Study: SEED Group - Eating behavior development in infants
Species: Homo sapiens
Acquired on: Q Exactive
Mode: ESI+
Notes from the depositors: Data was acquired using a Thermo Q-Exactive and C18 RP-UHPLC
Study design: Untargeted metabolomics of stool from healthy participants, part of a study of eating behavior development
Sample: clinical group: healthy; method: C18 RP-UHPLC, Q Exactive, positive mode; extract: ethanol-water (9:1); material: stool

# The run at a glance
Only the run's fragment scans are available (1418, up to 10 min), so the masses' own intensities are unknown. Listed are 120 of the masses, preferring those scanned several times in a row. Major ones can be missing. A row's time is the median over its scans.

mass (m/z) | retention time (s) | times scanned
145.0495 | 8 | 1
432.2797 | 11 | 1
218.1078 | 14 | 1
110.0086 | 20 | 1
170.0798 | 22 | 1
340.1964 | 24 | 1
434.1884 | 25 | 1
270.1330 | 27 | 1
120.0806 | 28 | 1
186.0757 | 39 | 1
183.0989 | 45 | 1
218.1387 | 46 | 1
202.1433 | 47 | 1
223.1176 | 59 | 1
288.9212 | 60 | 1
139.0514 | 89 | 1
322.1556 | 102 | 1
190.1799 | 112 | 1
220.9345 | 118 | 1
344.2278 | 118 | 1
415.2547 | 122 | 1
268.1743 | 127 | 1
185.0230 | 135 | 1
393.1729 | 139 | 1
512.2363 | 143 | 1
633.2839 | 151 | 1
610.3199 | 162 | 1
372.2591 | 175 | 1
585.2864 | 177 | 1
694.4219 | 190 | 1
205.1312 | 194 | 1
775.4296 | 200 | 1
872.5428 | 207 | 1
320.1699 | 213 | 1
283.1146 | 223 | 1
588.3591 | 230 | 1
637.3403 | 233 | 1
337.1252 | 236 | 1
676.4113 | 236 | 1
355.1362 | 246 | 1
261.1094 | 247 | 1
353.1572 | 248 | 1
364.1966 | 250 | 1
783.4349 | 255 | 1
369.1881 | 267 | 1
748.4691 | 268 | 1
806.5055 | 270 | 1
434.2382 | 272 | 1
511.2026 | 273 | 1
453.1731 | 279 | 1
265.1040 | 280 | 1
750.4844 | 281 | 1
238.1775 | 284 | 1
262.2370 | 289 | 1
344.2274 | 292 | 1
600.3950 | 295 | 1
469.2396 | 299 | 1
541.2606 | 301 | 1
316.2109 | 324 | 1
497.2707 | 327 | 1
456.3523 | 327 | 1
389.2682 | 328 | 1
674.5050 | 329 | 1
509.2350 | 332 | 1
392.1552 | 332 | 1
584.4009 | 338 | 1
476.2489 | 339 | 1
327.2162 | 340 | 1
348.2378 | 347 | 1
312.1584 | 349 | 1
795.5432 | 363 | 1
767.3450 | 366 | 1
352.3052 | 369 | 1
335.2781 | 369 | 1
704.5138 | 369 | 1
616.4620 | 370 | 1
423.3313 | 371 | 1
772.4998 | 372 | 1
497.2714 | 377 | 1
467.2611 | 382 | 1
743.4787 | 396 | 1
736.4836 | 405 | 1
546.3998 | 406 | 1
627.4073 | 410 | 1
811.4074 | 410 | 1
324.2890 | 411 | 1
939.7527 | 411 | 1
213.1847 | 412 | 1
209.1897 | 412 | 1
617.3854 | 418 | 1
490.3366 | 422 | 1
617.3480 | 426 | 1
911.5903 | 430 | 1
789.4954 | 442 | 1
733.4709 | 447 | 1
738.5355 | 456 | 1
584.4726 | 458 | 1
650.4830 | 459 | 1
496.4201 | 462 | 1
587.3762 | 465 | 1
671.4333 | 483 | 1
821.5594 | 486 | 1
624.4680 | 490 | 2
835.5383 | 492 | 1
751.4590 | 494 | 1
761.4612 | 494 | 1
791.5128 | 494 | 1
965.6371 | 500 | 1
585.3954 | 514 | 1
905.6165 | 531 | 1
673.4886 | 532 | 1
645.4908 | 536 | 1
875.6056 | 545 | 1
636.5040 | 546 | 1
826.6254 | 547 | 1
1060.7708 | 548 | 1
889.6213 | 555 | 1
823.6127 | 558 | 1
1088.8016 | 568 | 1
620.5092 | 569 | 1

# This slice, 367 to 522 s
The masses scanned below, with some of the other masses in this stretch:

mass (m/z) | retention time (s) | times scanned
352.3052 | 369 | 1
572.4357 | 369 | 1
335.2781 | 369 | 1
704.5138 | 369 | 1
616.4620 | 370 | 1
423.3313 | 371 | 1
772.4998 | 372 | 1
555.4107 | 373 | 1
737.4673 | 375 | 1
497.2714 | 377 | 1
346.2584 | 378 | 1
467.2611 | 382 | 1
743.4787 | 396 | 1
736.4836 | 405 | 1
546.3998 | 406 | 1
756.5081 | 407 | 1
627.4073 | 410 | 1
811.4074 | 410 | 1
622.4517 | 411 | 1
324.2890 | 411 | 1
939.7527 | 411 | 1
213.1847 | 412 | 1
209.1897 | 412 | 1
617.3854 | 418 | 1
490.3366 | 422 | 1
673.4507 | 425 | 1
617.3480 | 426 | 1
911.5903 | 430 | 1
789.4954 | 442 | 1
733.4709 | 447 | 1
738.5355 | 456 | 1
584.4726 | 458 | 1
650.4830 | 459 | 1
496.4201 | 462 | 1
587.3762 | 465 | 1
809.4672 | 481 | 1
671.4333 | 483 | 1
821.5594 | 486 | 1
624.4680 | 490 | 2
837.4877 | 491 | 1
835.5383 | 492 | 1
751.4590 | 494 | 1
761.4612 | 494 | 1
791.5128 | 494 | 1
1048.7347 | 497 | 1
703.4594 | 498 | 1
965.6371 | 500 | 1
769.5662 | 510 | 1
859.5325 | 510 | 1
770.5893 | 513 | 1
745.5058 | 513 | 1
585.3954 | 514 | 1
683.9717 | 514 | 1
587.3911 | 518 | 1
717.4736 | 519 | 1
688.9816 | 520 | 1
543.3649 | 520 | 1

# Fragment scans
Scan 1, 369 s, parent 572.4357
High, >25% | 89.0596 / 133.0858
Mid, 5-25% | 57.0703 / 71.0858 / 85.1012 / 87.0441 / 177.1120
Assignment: Tentatively CCCCCCCCCCOCCOCCOCCOCCOCCOCCOCCOCCOCCO or a related isomer (C28H58O10, [M+NH4]+). Likely class: Organooxygen compounds.
Assigned peaks:
- 57.0703 C4H9+
- 71.0858 C5H11+
- 85.1012 C6H13+
- 87.0441 C4H7O2+
- 89.0596 C4H9O2+
- 177.1120 C8H17O4+

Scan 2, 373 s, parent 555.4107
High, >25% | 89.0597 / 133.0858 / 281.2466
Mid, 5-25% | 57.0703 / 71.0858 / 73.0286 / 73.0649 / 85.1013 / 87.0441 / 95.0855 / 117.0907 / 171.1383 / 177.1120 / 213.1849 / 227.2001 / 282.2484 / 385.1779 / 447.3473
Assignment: Comes out with scan 1, and together they fit one molecule, C28H58O10, as [M+NH4]+ there and [M+H]+ here. That would make the ion C28H59O10+.
Assigned peaks:
- 57.0703 C4H9+
- 71.0858 C5H11+
- 73.0286 C3H5O2+
- 73.0649 C4H9O+
- 85.1013 C6H13+
- 87.0441 C4H7O2+
- 89.0597 C4H9O2+
- 95.0855 C7H11+
- 117.0907 C6H13O2+
- 171.1383 C10H19O2+
- 177.1120 C8H17O4+
- 213.1849 C13H25O2+
- 227.2001 C14H27O2+
- 281.2466 C18H33O2+
Structure candidates for C28H58O10 [M+H]+, most likely first:
- CCCCCCCCCCOCCOCCOCCOCCOCCOCCOCCOCCOCCO 52%
- CC(C)CCCCCCCOCCOCCOCCOCCOCCOCCOCCOCCOCCO 6%
- not listed 42%

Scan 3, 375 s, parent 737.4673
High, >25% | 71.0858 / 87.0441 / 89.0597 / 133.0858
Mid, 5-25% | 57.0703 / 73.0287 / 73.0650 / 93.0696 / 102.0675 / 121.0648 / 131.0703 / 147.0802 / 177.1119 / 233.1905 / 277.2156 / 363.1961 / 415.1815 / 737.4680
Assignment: C35H70NaO14+; most likely C35H70O14 as [M+Na]+. No structure assigned. Likely class: Fatty Acyls. Another ion of the same compound would help confirm this.
Assigned peaks:
- 57.0703 C4H9+
- 71.0858 C5H11+
- 73.0287 C3H5O2+
- 73.0650 C4H9O+
- 87.0441 C4H7O2+
- 89.0597 C4H9O2+
- 93.0696 C7H9+
- 121.0648 C8H9O+
- 131.0703 C6H11O3+
- 147.0802 C10H11O+
- 177.1119 C8H17O4+
- 233.1905 C16H25O+
- 277.2156 C18H29O2+
- 363.1961 C24H27O3+
- 415.1815 C16H31O12+
- 737.4680 C35H70NaO14+ precursor

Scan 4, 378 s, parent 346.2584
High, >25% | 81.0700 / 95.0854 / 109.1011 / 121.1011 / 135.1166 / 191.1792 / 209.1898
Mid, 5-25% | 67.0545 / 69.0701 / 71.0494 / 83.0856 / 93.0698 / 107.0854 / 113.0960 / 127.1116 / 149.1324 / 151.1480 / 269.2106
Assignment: C18H36NO5+; most likely C18H32O5 as [M+NH4]+. No structure assigned.
Assigned peaks:
- 67.0545 C5H7+
- 69.0701 C5H9+
- 71.0494 C4H7O+
- 81.0700 C6H9+
- 83.0856 C6H11+
- 93.0698 C7H9+
- 95.0854 C7H11+
- 107.0854 C8H11+
- 109.1011 C8H13+
- 113.0960 C7H13O+
- 121.1011 C9H13+
- 127.1116 C8H15O+
- 135.1166 C10H15+
- 149.1324 C11H17+
- 151.1480 C11H19+ (C7H17NO5 lost)
- 209.1898 C14H25O+ (C4H11NO4 lost)
- 269.2106 C16H29O3+ (C2H7NO2 lost)

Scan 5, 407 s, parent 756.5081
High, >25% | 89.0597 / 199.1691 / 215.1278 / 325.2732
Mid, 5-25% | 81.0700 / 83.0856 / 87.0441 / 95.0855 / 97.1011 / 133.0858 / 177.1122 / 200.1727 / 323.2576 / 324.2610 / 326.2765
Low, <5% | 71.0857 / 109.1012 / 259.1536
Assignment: C37H74NO14+; most likely C37H70O14 as [M+NH4]+. No structure assigned.
Assigned peaks:
- 71.0857 C5H11+
- 81.0700 C6H9+
- 83.0856 C6H11+
- 87.0441 C4H7O2+
- 89.0597 C4H9O2+
- 95.0855 C7H11+
- 97.1011 C7H13+
- 109.1012 C8H13+
- 177.1122 C8H17O4+
- 199.1691 C12H23O2+
- 215.1278 C11H19O4+
- 259.1536 C13H23O5+
- 323.2576 C20H35O3+
- 325.2732 C20H37O3+

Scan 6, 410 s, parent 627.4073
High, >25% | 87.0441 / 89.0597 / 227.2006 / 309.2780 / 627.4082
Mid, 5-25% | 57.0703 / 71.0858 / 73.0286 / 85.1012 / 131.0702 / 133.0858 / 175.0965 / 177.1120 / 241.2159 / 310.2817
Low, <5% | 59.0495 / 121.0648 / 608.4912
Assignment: Tentatively Tween 80, CCCCCCCCC=CCCCCCCCC(=O)OCCOCC(OCCO)C1OCC(OCCO)C1OCCO or a related isomer (C32H60O10, [M+Na]+).
Assigned peaks:
- 57.0703 C4H9+
- 59.0495 C3H7O+
- 71.0858 C5H11+
- 73.0286 C3H5O2+
- 85.1012 C6H13+
- 87.0441 C4H7O2+
- 89.0597 C4H9O2+
- 121.0648 C8H9O+
- 131.0702 C6H11O3+
- 175.0965 C8H15O4+
- 177.1120 C8H17O4+
- 227.2006 C14H27O2+
- 241.2159 C15H29O2+
- 627.4082 C32H60NaO10+ precursor

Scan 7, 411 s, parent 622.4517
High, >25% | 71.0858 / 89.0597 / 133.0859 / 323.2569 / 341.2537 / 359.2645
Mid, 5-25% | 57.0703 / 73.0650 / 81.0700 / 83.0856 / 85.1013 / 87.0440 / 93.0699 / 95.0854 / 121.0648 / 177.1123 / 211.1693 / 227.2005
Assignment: Elutes with scan 6, and the two masses fit one molecule, C32H60O10, as [M+Na]+ there and [M+NH4]+ here. So this ion is probably C32H64NO10+.
Assigned peaks:
- 57.0703 C4H9+
- 71.0858 C5H11+
- 73.0650 C4H9O+
- 81.0700 C6H9+
- 83.0856 C6H11+
- 85.1013 C6H13+
- 87.0440 C4H7O2+
- 89.0597 C4H9O2+
- 93.0699 C7H9+
- 95.0854 C7H11+
- 121.0648 C8H9O+
- 177.1123 C8H17O4+
- 211.1693 C13H23O2+
- 227.2005 C14H27O2+
- 323.2569 C20H35O3+

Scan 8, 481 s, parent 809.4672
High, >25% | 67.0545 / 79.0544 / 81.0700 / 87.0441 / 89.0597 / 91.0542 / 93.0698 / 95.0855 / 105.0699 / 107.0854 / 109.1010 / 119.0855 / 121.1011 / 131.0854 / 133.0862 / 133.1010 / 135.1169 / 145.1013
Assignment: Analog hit: 1-O-[(2alpha,3beta,5xi,9xi)-3-(Hexopyranuronosyloxy)-2-hydroxy-28-oxoolean-12-en-28-yl]hexopyranose | CC1(C)CCC2(C(=O)OC3OC(CO)C(O)C(O)C3O)CCC3(C)C(=CCC4C5(C)CC(O)C(OC6OC(C(=O)O)C(O)C(O)C6O)C(C)(C)C5CCC43C)C2C1 | [M+H]+ | delta -1.9793 | +CH2 -O. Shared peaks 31, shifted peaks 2. Ion C43H69O14+, neutral C43H68O14. The formula is firmer than the structure.
Assigned peaks:
- 67.0545 C5H7+
- 79.0544 C6H7+
- 81.0700 C6H9+
- 91.0542 C7H7+
- 93.0698 C7H9+
- 95.0855 C7H11+
- 105.0699 C8H9+
- 107.0854 C8H11+
- 109.1010 C8H13+
- 119.0855 C9H11+
- 121.1011 C9H13+
- 131.0854 C10H11+
- 135.1169 C10H15+
- 145.1013 C11H13+

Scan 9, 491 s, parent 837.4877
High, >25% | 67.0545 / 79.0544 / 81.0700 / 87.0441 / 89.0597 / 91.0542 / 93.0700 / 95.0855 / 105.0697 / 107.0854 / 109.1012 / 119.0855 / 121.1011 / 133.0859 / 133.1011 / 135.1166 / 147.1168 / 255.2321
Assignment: Low-mass fragments fit 147.1168 C11H15+, 135.1166 C10H15+, 121.1011 C9H13+, 119.0855 C9H11+, 109.1012 C8H13+, 107.0854 C8H11+, 105.0697 C8H9+, 95.0855 C7H11+, 93.0700 C7H9+, 91.0542 C7H7+, 89.0597 C4H9O2+, 87.0441 C4H7O2+, 81.0700 C6H9+, 79.0544 C6H7+, 67.0545 C5H7+.

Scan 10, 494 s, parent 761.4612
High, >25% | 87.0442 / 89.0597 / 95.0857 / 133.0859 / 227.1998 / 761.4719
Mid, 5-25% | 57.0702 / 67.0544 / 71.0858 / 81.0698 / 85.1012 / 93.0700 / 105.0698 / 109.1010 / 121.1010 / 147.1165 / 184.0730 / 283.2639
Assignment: Low-mass fragments fit 147.1165 C11H15+, 121.1010 C9H13+, 109.1010 C8H13+, 105.0698 C8H9+, 95.0857 C7H11+, 93.0700 C7H9+, 89.0597 C4H9O2+, 87.0442 C4H7O2+, 85.1012 C6H13+, 81.0698 C6H9+, 71.0858 C5H11+, 67.0544 C5H7+, 57.0702 C4H9+.

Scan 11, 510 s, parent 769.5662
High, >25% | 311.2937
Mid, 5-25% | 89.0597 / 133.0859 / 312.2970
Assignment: Tentatively CCCCCCCCCCCCCCCCCC(=O)OCCOCCOCCOCCOCCOCCOCCOCCOCCOCCOCCO or a related isomer (C40H80O13, [M+H]+).
Assigned peaks:
- 89.0597 C4H9O2+
- 311.2937 C20H39O2+

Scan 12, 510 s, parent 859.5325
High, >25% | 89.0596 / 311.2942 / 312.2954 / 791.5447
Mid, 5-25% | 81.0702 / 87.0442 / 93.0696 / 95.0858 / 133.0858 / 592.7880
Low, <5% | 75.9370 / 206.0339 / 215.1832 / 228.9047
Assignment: Low-mass fragments fit 95.0858 C7H11+, 93.0696 C7H9+, 89.0596 C4H9O2+, 87.0442 C4H7O2+, 81.0702 C6H9+.

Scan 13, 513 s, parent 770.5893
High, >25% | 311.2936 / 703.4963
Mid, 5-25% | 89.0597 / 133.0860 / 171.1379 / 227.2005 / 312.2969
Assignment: Low-mass fragments fit 89.0597 C4H9O2+.

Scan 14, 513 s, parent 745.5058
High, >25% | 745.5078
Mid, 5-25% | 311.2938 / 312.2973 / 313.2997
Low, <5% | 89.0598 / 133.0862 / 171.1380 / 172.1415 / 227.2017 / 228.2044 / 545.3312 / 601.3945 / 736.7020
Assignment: Ion formula probably C38H74NaO12+.

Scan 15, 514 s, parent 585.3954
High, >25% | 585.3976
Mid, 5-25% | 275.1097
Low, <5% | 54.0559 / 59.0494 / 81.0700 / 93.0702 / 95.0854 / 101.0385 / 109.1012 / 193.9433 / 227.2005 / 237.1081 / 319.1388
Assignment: Tentatively CCCCCCCCCCCCCCCCCC(=O)OCCOCCOCCOCCOCCOCC(=O)O or a related isomer (C30H58O9, [M+Na]+).
Assigned peaks:
- 59.0494 C3H7O+
- 81.0700 C6H9+
- 93.0702 C7H9+
- 95.0854 C7H11+
- 101.0385 C8H5+
- 109.1012 C8H13+
- 227.2005 C14H27O2+
- 275.1097 C10H20NaO7+
- 319.1388 C14H23O8+
- 585.3976 C30H58NaO9+ precursor

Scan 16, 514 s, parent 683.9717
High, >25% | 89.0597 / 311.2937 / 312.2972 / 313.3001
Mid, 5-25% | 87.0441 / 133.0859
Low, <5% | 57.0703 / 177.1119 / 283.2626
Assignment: Low-mass fragments fit 89.0597 C4H9O2+, 87.0441 C4H7O2+.

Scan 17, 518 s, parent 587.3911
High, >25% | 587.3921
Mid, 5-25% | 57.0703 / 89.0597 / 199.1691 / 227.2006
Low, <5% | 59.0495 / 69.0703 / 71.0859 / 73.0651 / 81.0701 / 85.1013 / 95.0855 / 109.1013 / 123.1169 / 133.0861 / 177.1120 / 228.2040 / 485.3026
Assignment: Low-mass fragments fit 123.1169 C9H15+, 109.1013 C8H13+, 95.0855 C7H11+, 89.0597 C4H9O2+, 85.1013 C6H13+, 81.0701 C6H9+, 73.0651 C4H9O+, 71.0859 C5H11+, 69.0703 C5H9+, 59.0495 C3H7O+, 57.0703 C4H9+. Formula candidates: C35H55O7+ 0.28.

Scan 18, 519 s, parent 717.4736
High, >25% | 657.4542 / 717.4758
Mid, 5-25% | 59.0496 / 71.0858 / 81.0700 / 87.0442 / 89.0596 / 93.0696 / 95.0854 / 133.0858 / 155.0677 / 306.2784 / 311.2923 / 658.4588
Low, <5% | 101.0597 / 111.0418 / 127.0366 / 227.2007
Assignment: C36H70NaO12+; most likely C36H70O12 as [M+Na]+. No structure assigned. This scan alone may not settle the call.
Assigned peaks:
- 59.0496 C3H7O+
- 71.0858 C5H11+
- 81.0700 C6H9+
- 87.0442 C4H7O2+
- 89.0596 C4H9O2+
- 93.0696 C7H9+
- 95.0854 C7H11+
- 101.0597 C5H9O2+
- 111.0418 C4H8NaO2+
- 127.0366 C4H8NaO3+
- 155.0677 C6H12NaO3+
- 227.2007 C14H27O2+
- 657.4542 C34H66NaO10+ (C2H4O2 lost)
- 717.4758 C36H70NaO12+ precursor
Structure candidates for C36H70O12 [M+Na]+, most likely first:
- CCCCCCCCCCCCCCCCCC(=O)OCCOCCOCCOCCOCCOCCOCCOCCOCC(=O)O 31%
- not listed 69%

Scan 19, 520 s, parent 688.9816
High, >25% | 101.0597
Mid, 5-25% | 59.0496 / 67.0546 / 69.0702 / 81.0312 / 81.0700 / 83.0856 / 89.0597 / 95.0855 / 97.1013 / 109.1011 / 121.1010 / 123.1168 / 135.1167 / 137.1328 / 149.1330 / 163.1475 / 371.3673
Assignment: Low-mass fragments fit 163.1475 C12H19+, 149.1330 C11H17+, 137.1328 C10H17+, 135.1167 C10H15+, 123.1168 C9H15+, 121.1010 C9H13+, 109.1011 C8H13+, 97.1013 C7H13+, 95.0855 C7H11+, 89.0597 C4H9O2+, 83.0856 C6H11+, 81.0700 C6H9+, 69.0702 C5H9+, 67.0546 C5H7+, 59.0496 C3H7O+.

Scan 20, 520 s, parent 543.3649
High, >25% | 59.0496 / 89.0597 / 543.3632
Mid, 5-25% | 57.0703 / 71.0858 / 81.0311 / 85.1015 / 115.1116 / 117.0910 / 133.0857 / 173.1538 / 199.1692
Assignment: Low-mass fragments fit 173.1538 C10H21O2+, 89.0597 C4H9O2+, 85.1015 C6H13+, 71.0858 C5H11+, 59.0496 C3H7O+, 57.0703 C4H9+.

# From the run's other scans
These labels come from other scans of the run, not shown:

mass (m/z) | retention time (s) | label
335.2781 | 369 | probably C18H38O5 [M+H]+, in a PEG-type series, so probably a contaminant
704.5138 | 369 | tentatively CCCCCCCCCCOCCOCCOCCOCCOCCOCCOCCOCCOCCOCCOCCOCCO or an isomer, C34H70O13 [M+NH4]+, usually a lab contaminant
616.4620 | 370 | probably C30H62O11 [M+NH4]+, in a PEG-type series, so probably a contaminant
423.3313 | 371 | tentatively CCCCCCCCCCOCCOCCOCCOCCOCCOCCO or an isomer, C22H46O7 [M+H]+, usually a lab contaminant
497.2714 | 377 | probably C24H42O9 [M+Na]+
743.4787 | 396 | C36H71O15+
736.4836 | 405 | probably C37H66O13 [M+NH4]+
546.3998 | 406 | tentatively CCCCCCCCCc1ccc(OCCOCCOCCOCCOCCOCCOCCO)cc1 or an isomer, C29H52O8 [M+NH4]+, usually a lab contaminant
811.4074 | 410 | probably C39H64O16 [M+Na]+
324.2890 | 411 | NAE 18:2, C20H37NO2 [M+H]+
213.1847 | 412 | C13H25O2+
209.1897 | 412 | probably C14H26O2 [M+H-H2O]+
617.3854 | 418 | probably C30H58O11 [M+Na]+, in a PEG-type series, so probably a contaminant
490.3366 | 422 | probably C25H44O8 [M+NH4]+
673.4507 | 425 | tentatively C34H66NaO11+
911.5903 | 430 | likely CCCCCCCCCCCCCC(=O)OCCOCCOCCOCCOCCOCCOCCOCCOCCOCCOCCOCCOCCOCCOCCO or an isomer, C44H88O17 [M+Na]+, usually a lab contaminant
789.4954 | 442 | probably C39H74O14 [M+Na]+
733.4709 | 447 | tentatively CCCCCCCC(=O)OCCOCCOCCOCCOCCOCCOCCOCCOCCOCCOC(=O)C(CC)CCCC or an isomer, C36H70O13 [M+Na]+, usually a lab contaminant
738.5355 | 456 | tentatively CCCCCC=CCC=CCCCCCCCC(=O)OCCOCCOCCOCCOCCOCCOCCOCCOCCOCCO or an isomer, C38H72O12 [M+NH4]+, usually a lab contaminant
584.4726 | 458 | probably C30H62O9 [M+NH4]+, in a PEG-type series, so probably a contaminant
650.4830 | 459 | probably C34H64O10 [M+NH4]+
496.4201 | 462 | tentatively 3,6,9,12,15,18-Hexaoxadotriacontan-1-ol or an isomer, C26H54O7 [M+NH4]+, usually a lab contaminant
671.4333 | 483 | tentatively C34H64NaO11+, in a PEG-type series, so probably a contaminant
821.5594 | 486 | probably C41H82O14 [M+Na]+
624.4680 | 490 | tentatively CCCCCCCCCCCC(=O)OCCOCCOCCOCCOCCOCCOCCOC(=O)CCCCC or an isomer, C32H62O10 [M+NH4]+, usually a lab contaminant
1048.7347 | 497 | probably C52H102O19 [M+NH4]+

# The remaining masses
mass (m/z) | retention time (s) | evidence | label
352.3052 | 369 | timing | probably [M+NH4]+ of the molecule that gives 335.2781 (C18H38O5), in a PEG-type series, so probably a contaminant
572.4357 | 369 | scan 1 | tentatively CCCCCCCCCCOCCOCCOCCOCCOCCOCCOCCOCCOCCO or an isomer, C28H58O10 [M+NH4]+, usually a lab contaminant
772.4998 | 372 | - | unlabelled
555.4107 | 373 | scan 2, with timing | probably [M+H]+ of the molecule that gives 572.4357 (tentatively CCCCCCCCCCOCCOCCOCCOCCOCCOCCOCCOCCOCCO or an isomer), usually a lab contaminant
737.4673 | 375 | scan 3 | probably C35H70O14 [M+Na]+
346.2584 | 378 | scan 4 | probably C18H32O5 [M+NH4]+
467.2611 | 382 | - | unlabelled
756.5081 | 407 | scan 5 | probably C37H70O14 [M+NH4]+
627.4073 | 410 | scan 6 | tentatively Tween 80 or an isomer, C32H60O10 [M+Na]+, usually a lab contaminant
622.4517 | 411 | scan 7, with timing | probably [M+NH4]+ of the molecule that gives 627.4073 (tentatively Tween 80 or an isomer), usually a lab contaminant
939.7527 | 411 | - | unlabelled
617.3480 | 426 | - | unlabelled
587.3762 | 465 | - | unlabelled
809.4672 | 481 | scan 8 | probably C43H68O14 [M+H]+
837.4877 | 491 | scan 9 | unlabelled
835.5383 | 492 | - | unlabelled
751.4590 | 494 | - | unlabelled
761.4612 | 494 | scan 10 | unlabelled
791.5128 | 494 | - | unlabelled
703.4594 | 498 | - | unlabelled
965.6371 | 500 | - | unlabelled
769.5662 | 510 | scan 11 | tentatively CCCCCCCCCCCCCCCCCC(=O)OCCOCCOCCOCCOCCOCCOCCOCCOCCOCCOCCO or an isomer, C40H80O13 [M+H]+, usually a lab contaminant
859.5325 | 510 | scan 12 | unlabelled
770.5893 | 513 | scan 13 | unlabelled
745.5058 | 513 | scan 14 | tentatively C38H74NaO12+
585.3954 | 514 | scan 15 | tentatively CCCCCCCCCCCCCCCCCC(=O)OCCOCCOCCOCCOCCOCC(=O)O or an isomer, C30H58O9 [M+Na]+, usually a lab contaminant
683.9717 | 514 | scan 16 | unlabelled
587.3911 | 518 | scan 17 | unlabelled
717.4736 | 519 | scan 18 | probably C36H70O12 [M+Na]+
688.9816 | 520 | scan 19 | unlabelled
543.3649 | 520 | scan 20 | unlabelled

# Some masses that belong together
- At 369 s, 2 masses probably come from one molecule, tentatively CCCCCCCCCCOCCOCCOCCOCCOCCOCCOCCOCCOCCO or an isomer (C28H58O10), usually a lab contaminant: 572.4357 [M+NH4]+ and 555.4107 [M+H]+.
- At 369 s, 2 masses probably come from one molecule, C18H38O5, in a PEG-type series, so probably a contaminant: 335.2781 [M+H]+ and 352.3052 [M+NH4]+.
- At 410 s, 2 masses probably come from one molecule, tentatively Tween 80 or an isomer (C32H60O10), usually a lab contaminant: 627.4073 [M+Na]+ and 622.4517 [M+NH4]+.